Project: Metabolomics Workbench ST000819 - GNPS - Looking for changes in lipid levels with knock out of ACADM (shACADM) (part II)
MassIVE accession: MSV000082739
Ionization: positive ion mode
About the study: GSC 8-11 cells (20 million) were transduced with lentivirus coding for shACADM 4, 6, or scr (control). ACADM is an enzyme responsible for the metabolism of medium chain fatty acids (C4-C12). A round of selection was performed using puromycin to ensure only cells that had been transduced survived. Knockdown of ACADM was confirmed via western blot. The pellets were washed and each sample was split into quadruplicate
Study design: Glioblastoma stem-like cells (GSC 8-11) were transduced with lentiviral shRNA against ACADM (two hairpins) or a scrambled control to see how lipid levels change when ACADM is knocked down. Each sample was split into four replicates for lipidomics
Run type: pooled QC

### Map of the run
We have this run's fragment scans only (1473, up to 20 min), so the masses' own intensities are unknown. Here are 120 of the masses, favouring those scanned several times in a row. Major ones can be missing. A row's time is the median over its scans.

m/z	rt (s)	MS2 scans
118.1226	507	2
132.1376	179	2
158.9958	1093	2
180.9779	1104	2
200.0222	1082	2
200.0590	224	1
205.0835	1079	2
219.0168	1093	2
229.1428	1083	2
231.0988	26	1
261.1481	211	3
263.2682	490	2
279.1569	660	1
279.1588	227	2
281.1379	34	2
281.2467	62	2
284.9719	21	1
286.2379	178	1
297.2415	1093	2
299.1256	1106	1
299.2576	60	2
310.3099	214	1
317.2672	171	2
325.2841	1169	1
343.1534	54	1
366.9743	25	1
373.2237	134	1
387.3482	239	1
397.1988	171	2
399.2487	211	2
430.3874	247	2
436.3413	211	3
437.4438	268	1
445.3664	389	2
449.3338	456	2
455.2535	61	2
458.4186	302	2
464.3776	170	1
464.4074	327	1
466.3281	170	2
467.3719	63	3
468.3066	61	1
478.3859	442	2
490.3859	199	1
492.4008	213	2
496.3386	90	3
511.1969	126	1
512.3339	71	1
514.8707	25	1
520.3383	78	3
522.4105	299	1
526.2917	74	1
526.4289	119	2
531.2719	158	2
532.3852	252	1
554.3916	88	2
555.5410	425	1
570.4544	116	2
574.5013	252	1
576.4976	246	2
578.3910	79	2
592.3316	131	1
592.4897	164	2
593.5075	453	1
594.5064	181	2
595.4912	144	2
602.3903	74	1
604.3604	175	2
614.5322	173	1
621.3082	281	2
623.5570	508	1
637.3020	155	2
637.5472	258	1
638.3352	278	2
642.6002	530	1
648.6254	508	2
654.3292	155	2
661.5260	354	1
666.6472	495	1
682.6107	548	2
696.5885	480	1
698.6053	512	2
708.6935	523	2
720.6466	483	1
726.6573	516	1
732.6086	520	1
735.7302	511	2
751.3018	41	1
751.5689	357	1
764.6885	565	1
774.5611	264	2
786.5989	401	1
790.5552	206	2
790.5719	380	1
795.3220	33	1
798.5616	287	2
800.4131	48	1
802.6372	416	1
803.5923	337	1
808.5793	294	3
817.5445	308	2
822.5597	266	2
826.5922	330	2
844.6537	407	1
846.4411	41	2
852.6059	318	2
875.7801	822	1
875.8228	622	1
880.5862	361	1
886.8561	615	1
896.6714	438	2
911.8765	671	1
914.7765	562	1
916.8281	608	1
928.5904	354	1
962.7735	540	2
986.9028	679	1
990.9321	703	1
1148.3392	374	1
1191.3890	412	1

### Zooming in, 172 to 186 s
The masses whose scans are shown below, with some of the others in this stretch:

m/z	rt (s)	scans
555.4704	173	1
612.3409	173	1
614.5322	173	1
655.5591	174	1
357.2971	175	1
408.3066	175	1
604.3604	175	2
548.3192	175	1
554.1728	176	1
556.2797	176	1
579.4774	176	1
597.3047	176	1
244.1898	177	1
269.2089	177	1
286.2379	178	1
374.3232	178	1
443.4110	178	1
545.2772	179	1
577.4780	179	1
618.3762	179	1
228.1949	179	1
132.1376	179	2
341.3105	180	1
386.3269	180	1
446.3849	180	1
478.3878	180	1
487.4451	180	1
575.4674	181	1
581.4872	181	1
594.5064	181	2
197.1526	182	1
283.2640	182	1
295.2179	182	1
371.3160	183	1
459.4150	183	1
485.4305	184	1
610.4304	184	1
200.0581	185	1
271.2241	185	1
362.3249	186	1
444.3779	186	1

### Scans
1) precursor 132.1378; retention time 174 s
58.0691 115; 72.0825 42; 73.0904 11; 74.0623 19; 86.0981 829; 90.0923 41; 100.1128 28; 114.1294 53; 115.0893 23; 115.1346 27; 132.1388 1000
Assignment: Ion formula C7H18NO+; adduct and structure open. This scan alone may not settle the call.

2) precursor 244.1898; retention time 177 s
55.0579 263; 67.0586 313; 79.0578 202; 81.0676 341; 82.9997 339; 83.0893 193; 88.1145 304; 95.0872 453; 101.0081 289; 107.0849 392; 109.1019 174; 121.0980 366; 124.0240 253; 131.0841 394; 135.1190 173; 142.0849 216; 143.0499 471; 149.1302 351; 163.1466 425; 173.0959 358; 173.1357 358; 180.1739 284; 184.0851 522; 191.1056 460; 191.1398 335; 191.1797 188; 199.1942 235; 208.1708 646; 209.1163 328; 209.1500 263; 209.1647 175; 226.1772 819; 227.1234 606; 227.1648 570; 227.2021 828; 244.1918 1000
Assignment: Ion formula C13H26NO3+; adduct and structure open. Much of the strong signal is not assigned to this ion.

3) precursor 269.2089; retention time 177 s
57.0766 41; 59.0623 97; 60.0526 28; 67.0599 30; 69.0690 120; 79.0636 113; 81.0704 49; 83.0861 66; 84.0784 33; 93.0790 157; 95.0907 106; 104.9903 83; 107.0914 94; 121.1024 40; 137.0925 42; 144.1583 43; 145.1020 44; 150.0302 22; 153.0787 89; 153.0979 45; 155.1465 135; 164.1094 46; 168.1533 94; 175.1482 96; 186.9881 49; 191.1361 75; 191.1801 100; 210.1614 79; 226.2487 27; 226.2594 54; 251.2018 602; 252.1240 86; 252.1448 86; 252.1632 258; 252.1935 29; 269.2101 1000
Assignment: Ion formula probably C16H29O3+.

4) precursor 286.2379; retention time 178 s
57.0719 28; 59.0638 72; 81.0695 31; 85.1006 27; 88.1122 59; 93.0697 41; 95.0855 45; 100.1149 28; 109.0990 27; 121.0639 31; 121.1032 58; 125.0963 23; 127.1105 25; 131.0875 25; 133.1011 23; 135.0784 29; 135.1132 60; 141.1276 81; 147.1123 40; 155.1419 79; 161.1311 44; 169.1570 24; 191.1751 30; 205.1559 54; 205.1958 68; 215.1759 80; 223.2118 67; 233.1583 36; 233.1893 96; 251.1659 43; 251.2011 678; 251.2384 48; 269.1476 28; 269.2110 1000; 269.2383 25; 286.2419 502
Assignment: Precursor loses H2O + NH3 to 251.2011. Ranked ion formulas (unconfirmed): C16H32NO3+, score 0.71. Top candidate: [M+H]+ of C16H31NO3. Under C16H32NO3+: fragment formulas: 269.2110 C16H29O3+, 251.2011 C16H27O2+, 233.1893 C16H25O+, 205.1958 C15H25+, 141.1276 C9H17O+, 95.0855 C7H11+, 93.0697 C7H9+, 88.1122 C5H14N+.

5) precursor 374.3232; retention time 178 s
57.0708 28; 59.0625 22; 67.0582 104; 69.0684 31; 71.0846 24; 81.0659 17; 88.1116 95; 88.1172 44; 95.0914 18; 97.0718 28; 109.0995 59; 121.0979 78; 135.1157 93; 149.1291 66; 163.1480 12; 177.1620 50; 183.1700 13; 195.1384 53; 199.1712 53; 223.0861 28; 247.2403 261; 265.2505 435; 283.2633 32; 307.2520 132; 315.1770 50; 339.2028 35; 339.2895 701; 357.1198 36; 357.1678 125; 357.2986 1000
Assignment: Ion formula probably C21H44NO4+. Another ion of the same compound would help confirm this. (p = 0.75).
Annotated peaks:
195.1384 = C12H19O2+
339.2895 = C21H39O3+ (loss of H2O + NH3)
357.2986 = C21H41O4+ (loss of NH3)

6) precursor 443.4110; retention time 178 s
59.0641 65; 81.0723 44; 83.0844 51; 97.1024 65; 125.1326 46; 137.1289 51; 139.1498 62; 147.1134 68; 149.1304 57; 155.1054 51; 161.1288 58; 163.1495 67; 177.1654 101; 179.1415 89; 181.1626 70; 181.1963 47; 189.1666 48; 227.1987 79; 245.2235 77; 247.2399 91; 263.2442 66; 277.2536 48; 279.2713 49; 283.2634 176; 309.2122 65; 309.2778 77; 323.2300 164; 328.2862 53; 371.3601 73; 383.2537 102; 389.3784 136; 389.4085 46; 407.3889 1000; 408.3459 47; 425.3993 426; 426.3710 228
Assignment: Small ions: 163.1495 C12H19+, 97.1024 C7H13+, 83.0844 C6H11+.

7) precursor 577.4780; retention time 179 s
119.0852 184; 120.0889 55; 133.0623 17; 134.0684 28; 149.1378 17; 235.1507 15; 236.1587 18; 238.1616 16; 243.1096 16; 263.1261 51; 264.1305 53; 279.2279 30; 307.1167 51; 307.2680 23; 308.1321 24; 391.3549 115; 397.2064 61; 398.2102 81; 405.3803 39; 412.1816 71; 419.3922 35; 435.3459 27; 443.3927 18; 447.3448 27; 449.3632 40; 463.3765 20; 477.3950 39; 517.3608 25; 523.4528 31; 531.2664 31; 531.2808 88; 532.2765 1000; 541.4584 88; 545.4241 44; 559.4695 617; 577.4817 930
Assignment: Precursor loses H2O to 559.4695. Small ions: 119.0852 C9H11+.

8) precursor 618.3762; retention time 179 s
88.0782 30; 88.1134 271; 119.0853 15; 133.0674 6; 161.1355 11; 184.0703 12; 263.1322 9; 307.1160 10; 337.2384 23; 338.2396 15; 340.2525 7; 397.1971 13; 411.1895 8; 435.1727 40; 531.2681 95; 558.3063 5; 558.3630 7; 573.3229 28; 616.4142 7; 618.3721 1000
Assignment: Precursor loses C2H7N to 573.3229. Small ions: 119.0853 C9H11+.

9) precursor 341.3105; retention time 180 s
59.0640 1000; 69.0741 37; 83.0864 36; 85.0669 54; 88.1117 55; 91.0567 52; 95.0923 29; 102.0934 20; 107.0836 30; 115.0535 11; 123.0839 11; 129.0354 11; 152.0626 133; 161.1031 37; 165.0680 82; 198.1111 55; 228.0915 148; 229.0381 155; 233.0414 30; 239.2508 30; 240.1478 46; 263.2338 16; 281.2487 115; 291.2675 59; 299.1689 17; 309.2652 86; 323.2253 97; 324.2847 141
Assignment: Precursor loses NH3 to 324.2847. Small ions: 88.1117 C5H14N+.

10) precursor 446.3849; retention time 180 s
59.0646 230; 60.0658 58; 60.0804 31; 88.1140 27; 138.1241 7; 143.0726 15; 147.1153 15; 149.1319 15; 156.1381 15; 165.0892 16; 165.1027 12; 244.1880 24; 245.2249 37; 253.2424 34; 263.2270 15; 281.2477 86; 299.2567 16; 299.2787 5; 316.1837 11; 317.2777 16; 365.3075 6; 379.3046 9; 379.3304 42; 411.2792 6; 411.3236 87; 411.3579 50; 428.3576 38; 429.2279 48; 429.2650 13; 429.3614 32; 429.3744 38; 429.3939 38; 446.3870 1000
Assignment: Precursor loses NH3 to 429.3614. Small ions: 60.0804 C3H10N+.

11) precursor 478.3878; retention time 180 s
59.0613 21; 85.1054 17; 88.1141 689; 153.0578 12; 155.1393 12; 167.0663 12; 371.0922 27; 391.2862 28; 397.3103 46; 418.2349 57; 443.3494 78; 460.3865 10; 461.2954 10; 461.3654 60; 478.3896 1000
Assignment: Ion formula C29H52NO4+; adduct and structure open. This scan alone may not settle the call.

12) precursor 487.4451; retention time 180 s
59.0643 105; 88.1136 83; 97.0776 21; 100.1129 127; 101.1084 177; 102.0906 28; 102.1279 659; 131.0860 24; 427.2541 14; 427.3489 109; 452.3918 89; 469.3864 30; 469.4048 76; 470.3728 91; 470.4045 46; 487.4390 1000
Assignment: Small ions: 102.1279 C6H16N+, 101.1084 C5H13N2+, 100.1129 C6H14N+. Ranked ion formulas (unconfirmed): C28H59N2O4+, score 0.19.

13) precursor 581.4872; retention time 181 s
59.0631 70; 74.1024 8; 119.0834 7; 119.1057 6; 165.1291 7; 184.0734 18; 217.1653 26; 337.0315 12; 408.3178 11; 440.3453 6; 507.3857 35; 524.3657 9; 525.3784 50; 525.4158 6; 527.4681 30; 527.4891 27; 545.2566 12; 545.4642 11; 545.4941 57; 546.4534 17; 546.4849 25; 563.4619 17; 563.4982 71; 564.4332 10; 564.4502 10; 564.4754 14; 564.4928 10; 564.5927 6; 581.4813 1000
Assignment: Precursor loses H2O + NH3 to 546.4534. Small ions: 119.1057 C6H15O2+.

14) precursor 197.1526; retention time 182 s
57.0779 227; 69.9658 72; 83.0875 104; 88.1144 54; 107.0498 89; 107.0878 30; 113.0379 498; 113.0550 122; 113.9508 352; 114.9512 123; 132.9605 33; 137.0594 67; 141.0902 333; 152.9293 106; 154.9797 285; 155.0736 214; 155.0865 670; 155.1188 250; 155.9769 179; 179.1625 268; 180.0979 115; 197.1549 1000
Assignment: C12H21O2+; most likely C12H20O2 as [M+H]+. No structure assigned.

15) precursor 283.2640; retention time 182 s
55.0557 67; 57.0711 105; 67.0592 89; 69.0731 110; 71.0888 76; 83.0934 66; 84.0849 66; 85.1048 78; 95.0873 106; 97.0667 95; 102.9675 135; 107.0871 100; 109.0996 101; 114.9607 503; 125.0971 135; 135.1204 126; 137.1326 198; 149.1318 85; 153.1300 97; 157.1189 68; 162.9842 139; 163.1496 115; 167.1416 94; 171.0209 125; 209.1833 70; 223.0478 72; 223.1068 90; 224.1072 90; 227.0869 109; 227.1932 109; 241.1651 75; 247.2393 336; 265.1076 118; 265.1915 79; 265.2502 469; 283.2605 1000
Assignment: Small ions: 137.1326 C10H17+, 125.0971 C8H13O+, 57.0711 C4H9+.

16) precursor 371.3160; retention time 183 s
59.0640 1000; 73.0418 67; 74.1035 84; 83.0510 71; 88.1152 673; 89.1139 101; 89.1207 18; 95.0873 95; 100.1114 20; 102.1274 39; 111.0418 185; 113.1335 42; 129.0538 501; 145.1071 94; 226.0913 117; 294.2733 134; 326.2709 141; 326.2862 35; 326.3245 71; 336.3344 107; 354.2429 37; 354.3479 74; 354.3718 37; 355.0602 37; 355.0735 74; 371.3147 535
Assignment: Ion formula probably C22H43O4+. The call may need more than this one scan.

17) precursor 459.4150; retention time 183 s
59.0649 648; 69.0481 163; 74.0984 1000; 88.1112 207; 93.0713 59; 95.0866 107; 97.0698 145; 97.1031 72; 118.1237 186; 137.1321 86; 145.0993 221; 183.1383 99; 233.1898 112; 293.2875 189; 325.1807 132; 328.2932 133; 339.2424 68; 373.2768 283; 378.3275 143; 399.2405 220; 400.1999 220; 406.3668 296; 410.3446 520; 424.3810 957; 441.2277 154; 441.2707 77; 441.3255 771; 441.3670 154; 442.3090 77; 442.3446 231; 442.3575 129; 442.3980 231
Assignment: Precursor loses H2O + NH3 to 424.3810. Small ions: 137.1321 C10H17+, 118.1237 C6H16NO+, 95.0866 C7H11+, 88.1112 C5H14N+.

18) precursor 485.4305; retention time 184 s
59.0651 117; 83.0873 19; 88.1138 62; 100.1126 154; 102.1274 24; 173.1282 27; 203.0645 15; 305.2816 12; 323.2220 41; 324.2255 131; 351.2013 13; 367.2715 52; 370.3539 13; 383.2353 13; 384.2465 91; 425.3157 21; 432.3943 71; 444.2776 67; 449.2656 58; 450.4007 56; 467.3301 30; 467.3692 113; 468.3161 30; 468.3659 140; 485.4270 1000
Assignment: Small ions: 102.1274 C6H16N+, 100.1126 C6H14N+.

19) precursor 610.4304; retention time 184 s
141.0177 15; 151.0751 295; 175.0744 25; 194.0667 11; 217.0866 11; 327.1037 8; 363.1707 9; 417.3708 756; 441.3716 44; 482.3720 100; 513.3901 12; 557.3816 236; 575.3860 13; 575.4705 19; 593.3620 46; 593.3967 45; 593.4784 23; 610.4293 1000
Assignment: C34H60NO8+; most likely C34H56O8 as [M+NH4]+. No structure assigned. (p = 1.00). Likely class: Prenol lipids.
Annotated peaks:
151.0751 = C9H11O2+
417.3708 = C28H49O2+
441.3716 = C30H49O2+
482.3720 = C24H52NO8+
557.3816 = C34H53O6+ (loss of 2 H2O + NH3)
610.4293 = C34H60NO8+ (precursor)
Chance of each structure for C34H56O8 [M+NH4]+:
0.19 Cc1c(OC2OC(C(=O)O)C(O)C(O)C2O)cc2c(c1C)OC(C)(CCCC(C)CCCC(C)CCCC(C)C)CC2 (in silico)
0.81 something else

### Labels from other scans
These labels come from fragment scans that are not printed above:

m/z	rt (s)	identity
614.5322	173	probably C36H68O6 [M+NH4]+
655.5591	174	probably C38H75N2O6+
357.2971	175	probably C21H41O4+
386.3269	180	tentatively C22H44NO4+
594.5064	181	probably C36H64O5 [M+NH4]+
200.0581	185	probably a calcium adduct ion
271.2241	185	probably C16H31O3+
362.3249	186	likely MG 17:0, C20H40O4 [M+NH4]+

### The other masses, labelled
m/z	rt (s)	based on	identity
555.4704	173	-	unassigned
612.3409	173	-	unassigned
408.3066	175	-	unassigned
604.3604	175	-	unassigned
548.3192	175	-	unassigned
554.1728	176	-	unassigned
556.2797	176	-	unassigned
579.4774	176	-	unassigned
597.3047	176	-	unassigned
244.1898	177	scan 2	probably C13H26NO3+ (the spectrum may be mixed)
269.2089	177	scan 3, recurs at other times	tentatively C16H29O3+ (perhaps background, or a peak's tail)
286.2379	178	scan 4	unassigned
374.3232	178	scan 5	tentatively C21H44NO4+
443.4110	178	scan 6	unassigned
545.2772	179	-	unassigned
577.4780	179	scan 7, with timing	probably [M+H]+ of the molecule that gives 594.5064 (C36H64O5)
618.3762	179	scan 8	unassigned
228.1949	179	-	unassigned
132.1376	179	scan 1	probably C7H18NO+
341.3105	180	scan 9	unassigned
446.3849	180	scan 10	unassigned
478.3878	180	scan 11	probably C29H52NO4+
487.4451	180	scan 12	unassigned
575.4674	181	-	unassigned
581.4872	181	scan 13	unassigned
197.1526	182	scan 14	probably C12H20O2 [M+H]+
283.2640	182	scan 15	unassigned
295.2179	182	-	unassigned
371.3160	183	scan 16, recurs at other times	tentatively C22H43O4+ (perhaps background, or a peak's tail)
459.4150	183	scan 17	unassigned
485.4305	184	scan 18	unassigned
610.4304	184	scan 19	probably C34H56O8 [M+NH4]+
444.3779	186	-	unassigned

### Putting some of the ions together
- At 181 s, 2 masses probably come from one molecule, C36H64O5: 594.5064 [M+NH4]+ and 577.4780 [M+H]+.